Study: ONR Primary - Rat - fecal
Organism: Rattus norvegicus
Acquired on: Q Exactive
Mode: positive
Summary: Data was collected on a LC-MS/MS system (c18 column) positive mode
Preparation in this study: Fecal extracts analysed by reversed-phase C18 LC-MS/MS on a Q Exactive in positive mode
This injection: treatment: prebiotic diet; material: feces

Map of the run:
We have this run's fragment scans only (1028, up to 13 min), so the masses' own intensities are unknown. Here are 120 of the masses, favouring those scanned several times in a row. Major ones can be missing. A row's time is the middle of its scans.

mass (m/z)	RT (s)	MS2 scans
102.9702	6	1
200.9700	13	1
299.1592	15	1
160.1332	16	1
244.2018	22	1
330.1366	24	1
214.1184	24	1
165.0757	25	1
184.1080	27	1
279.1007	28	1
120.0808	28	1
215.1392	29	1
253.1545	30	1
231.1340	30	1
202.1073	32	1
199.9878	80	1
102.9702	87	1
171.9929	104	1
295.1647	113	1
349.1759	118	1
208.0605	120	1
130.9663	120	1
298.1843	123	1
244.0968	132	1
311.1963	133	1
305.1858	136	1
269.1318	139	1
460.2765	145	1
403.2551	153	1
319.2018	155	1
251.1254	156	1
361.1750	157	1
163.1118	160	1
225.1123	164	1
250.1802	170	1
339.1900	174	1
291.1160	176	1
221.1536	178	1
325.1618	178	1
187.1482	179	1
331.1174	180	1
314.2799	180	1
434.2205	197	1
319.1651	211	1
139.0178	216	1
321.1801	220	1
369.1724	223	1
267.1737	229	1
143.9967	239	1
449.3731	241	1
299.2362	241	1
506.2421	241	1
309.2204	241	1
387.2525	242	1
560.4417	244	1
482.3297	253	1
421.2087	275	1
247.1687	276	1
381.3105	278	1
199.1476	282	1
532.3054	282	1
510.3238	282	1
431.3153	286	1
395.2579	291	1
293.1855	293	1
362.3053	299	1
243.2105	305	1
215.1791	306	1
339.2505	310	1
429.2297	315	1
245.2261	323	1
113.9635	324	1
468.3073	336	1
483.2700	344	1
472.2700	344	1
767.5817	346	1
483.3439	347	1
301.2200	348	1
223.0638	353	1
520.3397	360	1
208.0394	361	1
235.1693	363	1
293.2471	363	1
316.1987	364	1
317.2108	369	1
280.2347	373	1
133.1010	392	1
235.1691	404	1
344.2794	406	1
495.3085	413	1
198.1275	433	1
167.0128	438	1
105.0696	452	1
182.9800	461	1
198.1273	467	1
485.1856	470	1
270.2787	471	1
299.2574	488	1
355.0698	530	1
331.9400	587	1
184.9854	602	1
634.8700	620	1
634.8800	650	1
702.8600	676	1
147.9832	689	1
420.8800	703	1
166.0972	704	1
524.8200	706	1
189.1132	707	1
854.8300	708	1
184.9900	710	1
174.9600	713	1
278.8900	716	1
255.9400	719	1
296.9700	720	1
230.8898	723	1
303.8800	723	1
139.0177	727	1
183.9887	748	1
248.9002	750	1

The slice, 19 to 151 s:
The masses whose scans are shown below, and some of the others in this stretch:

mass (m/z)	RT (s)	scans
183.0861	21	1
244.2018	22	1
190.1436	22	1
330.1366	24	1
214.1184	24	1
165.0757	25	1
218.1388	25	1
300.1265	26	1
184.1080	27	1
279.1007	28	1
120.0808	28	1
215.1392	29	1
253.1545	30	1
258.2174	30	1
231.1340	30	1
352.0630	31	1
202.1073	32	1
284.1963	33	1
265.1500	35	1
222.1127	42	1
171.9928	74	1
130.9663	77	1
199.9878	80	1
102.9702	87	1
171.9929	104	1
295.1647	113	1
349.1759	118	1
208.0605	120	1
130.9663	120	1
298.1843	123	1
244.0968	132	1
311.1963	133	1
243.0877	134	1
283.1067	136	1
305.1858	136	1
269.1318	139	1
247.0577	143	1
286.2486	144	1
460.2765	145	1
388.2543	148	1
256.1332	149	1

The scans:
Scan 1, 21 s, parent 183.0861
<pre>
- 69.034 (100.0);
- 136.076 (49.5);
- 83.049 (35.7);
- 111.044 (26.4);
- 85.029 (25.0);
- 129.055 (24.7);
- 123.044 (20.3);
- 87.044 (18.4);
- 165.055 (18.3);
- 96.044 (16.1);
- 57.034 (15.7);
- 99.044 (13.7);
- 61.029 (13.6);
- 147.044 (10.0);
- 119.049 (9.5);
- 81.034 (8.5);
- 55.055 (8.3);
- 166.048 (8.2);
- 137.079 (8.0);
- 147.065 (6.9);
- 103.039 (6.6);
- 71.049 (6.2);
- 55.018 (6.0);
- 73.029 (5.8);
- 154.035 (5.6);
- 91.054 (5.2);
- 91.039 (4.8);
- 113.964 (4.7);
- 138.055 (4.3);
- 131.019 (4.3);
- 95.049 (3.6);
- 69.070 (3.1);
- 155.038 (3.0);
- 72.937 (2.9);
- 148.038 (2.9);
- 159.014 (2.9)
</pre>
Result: The ion is C6H15O6+.
Peak formulas, by exact mass:
  147.065 = C6H11O4+ (loss of 2 H2O)
  129.055 = C6H9O3+ (loss of 3 H2O)
  111.044 = C6H7O2+
  103.039 = C4H7O3+
  99.044 = C5H7O2+
  91.039 = C3H7O3+ (loss of C3H8O3)
  87.044 = C4H7O2+
  85.029 = C4H5O2+
  83.049 = C5H7O+
  81.034 = C5H5O+
  73.029 = C3H5O2+
  71.049 = C4H7O+
  69.034 = C4H5O+
  61.029 = C2H5O2+
  57.034 = C3H5O+
  55.055 = C4H7+
  55.018 = C3H3O+

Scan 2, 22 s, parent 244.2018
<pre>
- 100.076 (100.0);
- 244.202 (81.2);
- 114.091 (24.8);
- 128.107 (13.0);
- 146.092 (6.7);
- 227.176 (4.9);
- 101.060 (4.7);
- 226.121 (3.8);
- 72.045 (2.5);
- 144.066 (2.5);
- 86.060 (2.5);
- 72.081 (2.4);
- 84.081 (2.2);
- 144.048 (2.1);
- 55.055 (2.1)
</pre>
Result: C12H26N3O2+; most likely C12H25N3O2 as [M+H]+. No structure assigned. Likely class: Carboxylic acids and derivatives.
Peak formulas, by exact mass:
  244.202 = C12H26N3O2+ precursor
  227.176 = C12H23N2O2+ (loss of NH3)
  146.092 = C5H12N3O2+ (loss of C7H14)
  128.107 = C7H14NO+
  114.091 = C6H12NO+
  101.060 = C5H9O2+
  100.076 = C5H10NO+
Possible structures for C12H25N3O2 [M+H]+ (probability):
  0.17 CCC(=O)NCCCCNCCCNC(C)=O (in silico)
  0.04 CCC(=O)NCCCNCCCCNC(C)=O (in silico)
  0.79 other

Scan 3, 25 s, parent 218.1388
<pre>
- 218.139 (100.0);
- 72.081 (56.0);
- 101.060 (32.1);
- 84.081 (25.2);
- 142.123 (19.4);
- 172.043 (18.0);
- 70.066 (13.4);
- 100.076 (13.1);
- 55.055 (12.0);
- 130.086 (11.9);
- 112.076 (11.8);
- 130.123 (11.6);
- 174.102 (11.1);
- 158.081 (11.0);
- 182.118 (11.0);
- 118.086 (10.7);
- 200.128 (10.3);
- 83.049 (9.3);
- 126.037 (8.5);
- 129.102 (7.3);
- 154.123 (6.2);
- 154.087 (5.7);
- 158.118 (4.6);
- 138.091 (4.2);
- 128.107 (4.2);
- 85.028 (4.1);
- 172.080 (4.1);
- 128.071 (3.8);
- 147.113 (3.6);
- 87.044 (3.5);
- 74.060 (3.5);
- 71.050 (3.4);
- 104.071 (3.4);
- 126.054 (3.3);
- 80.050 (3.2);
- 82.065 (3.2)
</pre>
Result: The ion is C10H20NO4+. Likely class: Carboxylic acids and derivatives.
Peak formulas, by exact mass:
  218.139 = C10H20NO4+ precursor
  200.128 = C10H18NO3+ (loss of H2O)
  182.118 = C10H16NO2+ (loss of 2 H2O)
  158.118 = C8H16NO2+ (loss of C2H4O2)
  158.081 = C7H12NO3+ (loss of C3H8O)
  154.123 = C9H16NO+ (loss of CH2O2 + H2O)
  154.087 = C8H12NO2+
  142.123 = C8H16NO+ (loss of C2H4O3)
  138.091 = C8H12NO+
  130.123 = C7H16NO+ (loss of C3H4O3)
  130.086 = C6H12NO2+ (loss of C4H8O2)
  128.107 = C7H14NO+ (loss of C3H6O3)
  128.071 = C6H10NO2+ (loss of C4H10O2)
  118.086 = C5H12NO2+
  112.076 = C6H10NO+
  104.071 = C4H10NO2+
  101.060 = C5H9O2+
  100.076 = C5H10NO+
  87.044 = C4H7O2+
  85.028 = C4H5O2+
  84.081 = C5H10N+
  83.049 = C5H7O+
  82.065 = C5H8N+
  80.050 = C5H6N+
  74.060 = C3H8NO+
  72.081 = C4H10N+
  71.050 = C4H7O+
  70.066 = C4H8N+
  55.055 = C4H7+

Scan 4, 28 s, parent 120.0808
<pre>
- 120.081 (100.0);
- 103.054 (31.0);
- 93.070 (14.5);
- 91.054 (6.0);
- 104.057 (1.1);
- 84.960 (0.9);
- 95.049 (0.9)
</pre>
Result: The ion is C8H10N+.
Peak formulas, by exact mass:
  120.081 = C8H10N+ precursor
  103.054 = C8H7+ (loss of NH3)
  93.070 = C7H9+ (loss of HCN)
  91.054 = C7H7+ (loss of CH3N)

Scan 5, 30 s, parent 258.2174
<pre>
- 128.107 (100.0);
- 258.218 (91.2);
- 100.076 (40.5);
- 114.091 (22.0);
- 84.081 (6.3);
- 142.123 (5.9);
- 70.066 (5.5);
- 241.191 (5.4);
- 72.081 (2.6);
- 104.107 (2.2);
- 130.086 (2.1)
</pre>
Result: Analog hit: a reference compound | CCCC(=O)NCCCCNCCCN | [M+H]+ | delta +42.0106 | +C2H2O. That gives C13H27N3O2 ([M+H]+). The scaffold is a hypothesis.
Peak formulas, by exact mass:
  258.218 = C13H28N3O2+ precursor
  241.191 = C13H25N2O2+ (loss of NH3)
  142.123 = C8H16NO+
  130.086 = C6H12NO2+
  128.107 = C7H14NO+
  114.091 = C6H12NO+
  100.076 = C5H10NO+
  84.081 = C5H10N+
  72.081 = C4H10N+
  70.066 = C4H8N+

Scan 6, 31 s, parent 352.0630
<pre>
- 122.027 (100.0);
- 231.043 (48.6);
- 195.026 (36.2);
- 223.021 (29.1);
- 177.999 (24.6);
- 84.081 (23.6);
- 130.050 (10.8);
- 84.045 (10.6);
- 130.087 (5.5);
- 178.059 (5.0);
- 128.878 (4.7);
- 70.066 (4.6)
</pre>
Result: The ion is C11H18N3O6S2+. Likely class: Carboxylic acids and derivatives.
Peak formulas, by exact mass:
  231.043 = C8H11N2O4S+
  223.021 = C6H11N2O3S2+
  195.026 = C5H11N2O2S2+
  177.999 = C5H8NO2S2+
  130.087 = C6H12NO2+
  130.050 = C5H8NO3+
  122.027 = C3H8NO2S+
  84.081 = C5H10N+
  84.045 = C4H6NO+
  70.066 = C4H8N+
Possible structures (probability):
  0.18 NC(CCC(=O)NC(CSSCC(N)C(=O)O)C(=O)O)C(=O)O as [M+H-H2O]+
  0.08 NC(CCC(=O)NC1CSSCC(C(=O)O)NC1=O)C(=O)O as [M+H]+
  0.74 other

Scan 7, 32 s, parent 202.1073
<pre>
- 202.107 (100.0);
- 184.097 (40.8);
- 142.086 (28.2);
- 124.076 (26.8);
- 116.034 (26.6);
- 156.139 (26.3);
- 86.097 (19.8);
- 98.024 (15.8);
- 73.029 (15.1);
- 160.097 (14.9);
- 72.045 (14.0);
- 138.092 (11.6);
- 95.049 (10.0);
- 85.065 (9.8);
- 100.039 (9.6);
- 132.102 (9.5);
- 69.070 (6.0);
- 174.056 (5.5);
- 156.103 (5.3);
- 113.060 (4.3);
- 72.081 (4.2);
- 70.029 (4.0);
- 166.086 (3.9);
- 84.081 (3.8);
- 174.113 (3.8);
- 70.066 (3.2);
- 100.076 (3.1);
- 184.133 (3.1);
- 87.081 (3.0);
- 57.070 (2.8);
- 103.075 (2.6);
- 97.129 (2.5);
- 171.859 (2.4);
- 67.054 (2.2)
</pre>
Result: Putatively pantothenic acid (C9H17NO5, [M+H-H2O]+): CC(C)(CO)C(O)C(=O)NCCC(=O)O. Belongs to Organic oxygen compounds / Organooxygen compounds.
Peak formulas, by exact mass:
  202.107 = C9H16NO4+ precursor
  184.097 = C9H14NO3+ (loss of H2O)
  174.113 = C8H16NO3+ (loss of CO)
  166.086 = C9H12NO2+ (loss of 2 H2O)
  160.097 = C7H14NO3+ (loss of C2H2O)
  156.103 = C8H14NO2+ (loss of CH2O2)
  142.086 = C7H12NO2+ (loss of C2H4O2)
  132.102 = C6H14NO2+ (loss of C3H2O2)
  124.076 = C7H10NO+ (loss of C2H6O3)
  116.034 = C4H6NO3+ (piece *C(=O)NCCC(=O)O)
  113.060 = C6H9O2+ (loss of C3H7NO2)
  103.075 = C5H11O2+ (piece *C(O)C(C)(C)CO)
  100.039 = C4H6NO2+
  98.024 = C4H4NO2+
  95.049 = C6H7O+
  87.081 = C5H11O+
  86.097 = C5H12N+
  85.065 = C5H9O+
  73.029 = C3H5O2+
  72.045 = C3H6NO+
  70.029 = C3H4NO+
  69.070 = C5H9+
  67.054 = C5H7+
  57.070 = C4H9+

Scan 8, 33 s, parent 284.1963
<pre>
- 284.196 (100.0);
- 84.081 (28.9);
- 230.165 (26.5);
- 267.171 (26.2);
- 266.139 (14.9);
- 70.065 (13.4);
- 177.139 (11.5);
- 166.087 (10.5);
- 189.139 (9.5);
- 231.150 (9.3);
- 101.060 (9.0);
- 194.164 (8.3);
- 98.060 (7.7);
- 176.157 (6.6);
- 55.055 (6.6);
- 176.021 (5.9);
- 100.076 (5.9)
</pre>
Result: Best ion formula, uncertain: C14H26N3O3+.
Peak formulas, by exact mass:
  284.196 = C14H26N3O3+ precursor
  267.171 = C14H23N2O3+ (loss of NH3)
  231.150 = C14H19N2O+ (loss of 2 H2O + NH3)
  230.165 = C14H20N3+ (loss of 3 H2O)
  189.139 = C12H17N2+
  177.139 = C11H17N2+
  176.157 = C13H20+•
  166.087 = C9H12NO2+
  101.060 = C5H9O2+
  100.076 = C5H10NO+
  98.060 = C5H8NO+
  84.081 = C5H10N+
  70.065 = C4H8N+
  55.055 = C4H7+

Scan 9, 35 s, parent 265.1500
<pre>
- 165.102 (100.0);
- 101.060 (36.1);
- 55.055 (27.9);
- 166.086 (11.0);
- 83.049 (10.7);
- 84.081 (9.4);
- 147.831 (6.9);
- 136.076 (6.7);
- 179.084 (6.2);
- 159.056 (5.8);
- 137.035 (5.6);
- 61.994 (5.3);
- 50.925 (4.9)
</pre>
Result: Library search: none. No formula scored well. Low-mass fragments fit 84.081 C5H10N+, 55.055 C4H7+.

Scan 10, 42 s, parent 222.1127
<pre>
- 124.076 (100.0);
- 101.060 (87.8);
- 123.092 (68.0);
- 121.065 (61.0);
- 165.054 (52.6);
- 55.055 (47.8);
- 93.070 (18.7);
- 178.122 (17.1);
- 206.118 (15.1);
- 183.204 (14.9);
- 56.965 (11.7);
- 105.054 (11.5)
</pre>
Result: The ion is C12H16NO3+.
Peak formulas, by exact mass:
  165.054 = C9H9O3+ (loss of C3H7N)
  124.076 = C7H10NO+ (loss of C5H6O2)
  121.065 = C8H9O+
  105.054 = C4H9O3+
  101.060 = C5H9O2+
  93.070 = C7H9+
  55.055 = C4H7+

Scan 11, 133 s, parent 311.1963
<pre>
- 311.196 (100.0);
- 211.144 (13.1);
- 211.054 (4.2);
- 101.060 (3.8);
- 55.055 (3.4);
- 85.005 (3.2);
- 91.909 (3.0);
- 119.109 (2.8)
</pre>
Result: C16H27N2O4+; most likely C16H26N2O4 as [M+H]+. No structure assigned.
Peak formulas, by exact mass:
  311.196 = C16H27N2O4+ precursor
  211.144 = C11H19N2O2+
  101.060 = C5H9O2+
  55.055 = C4H7+

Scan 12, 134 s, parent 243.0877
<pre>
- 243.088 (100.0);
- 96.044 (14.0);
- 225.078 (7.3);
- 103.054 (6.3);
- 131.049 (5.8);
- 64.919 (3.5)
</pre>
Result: Best ion formula, uncertain: C12H11N4O2+.
Peak formulas, by exact mass:
  243.088 = C12H11N4O2+ precursor
  225.078 = C12H9N4O+ (loss of H2O)
  131.049 = C9H7O+
  103.054 = C8H7+
  96.044 = C5H6NO+

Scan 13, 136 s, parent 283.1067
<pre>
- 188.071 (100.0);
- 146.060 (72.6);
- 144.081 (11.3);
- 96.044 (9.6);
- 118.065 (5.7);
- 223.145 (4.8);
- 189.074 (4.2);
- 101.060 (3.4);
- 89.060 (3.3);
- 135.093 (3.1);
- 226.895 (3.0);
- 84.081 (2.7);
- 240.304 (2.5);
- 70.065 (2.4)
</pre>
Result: The ion is C16H15N2O3+.
Peak formulas, by exact mass:
  188.071 = C11H10NO2+ (loss of C5H5NO)
  146.060 = C9H8NO+
  144.081 = C10H10N+
  118.065 = C8H8N+
  96.044 = C5H6NO+
Possible structures for C16H15N2O3 [M]+ (probability):
  0.23 O=C(O)C(Cc1c[nH]c2ccccc12)[n+]1cccc(O)c1 (in silico)
  0.77 other

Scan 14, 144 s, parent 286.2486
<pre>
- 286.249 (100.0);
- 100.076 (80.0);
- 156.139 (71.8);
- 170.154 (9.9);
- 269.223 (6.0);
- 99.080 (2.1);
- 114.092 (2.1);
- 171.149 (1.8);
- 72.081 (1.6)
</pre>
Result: C15H32N3O2+; most likely C15H31N3O2 as [M+H]+. No structure assigned.
Peak formulas, by exact mass:
  286.249 = C15H32N3O2+ precursor
  269.223 = C15H29N2O2+ (loss of NH3)
  170.154 = C10H20NO+
  156.139 = C9H18NO+
  100.076 = C5H10NO+
Possible structures for C15H31N3O2 [M+H]+ (probability):
  0.09 CCCCCC(=O)NCCCCNCCCNC(C)=O (in silico)
  0.04 CC(=O)NCCCCNCCCNC(=O)C(C)C(C)C (in silico)
  0.04 CCCCCC(=O)NCCCNCCCCNC(C)=O (in silico)
  0.03 CC(=O)NCCCNCCCCNC(=O)C(C)C(C)C (in silico)
  0.80 other

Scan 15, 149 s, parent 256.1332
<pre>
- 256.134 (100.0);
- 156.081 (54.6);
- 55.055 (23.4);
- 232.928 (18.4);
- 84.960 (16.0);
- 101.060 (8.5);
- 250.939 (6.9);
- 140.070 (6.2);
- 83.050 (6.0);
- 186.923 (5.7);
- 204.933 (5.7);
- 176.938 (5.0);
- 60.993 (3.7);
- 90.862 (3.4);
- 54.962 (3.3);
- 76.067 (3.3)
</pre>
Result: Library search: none. No formula scored well. Low-mass fragments fit 156.081 C11H10N+, 83.050 C5H7O+, 55.055 C4H7+.

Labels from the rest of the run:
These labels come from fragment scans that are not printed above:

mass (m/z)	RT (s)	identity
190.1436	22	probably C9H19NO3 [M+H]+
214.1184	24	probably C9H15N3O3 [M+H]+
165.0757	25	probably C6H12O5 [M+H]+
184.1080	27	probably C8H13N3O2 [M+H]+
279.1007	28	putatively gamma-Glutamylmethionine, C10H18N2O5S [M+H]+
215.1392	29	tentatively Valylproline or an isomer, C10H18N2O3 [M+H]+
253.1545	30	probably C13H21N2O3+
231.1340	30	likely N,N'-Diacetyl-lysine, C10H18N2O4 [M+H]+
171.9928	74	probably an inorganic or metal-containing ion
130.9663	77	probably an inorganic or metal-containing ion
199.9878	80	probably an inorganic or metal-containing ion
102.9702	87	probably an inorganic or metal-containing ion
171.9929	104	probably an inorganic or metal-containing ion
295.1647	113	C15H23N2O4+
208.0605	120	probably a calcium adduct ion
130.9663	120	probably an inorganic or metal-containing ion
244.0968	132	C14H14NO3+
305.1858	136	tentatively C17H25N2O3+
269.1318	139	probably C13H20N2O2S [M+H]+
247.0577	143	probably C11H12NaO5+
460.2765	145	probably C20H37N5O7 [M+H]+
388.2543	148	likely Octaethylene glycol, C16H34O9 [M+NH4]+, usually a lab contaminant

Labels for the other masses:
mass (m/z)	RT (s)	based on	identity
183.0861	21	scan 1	C6H15O6+
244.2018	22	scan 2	probably C12H25N3O2 [M+H]+
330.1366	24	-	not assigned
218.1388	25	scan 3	C10H20NO4+
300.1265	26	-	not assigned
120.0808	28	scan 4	C8H10N+
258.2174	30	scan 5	probably C13H27N3O2 [M+H]+
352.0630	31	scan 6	C11H18N3O6S2+
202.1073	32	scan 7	putatively pantothenic acid, C9H17NO5 [M+H-H2O]+
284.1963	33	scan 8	tentatively C14H26N3O3+
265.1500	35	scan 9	not assigned
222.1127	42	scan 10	C12H16NO3+
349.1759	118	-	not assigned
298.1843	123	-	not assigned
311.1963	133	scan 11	probably C16H26N2O4 [M+H]+
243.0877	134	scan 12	tentatively C12H11N4O2+
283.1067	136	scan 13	C16H15N2O3+
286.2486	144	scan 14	probably C15H31N3O2 [M+H]+
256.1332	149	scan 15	not assigned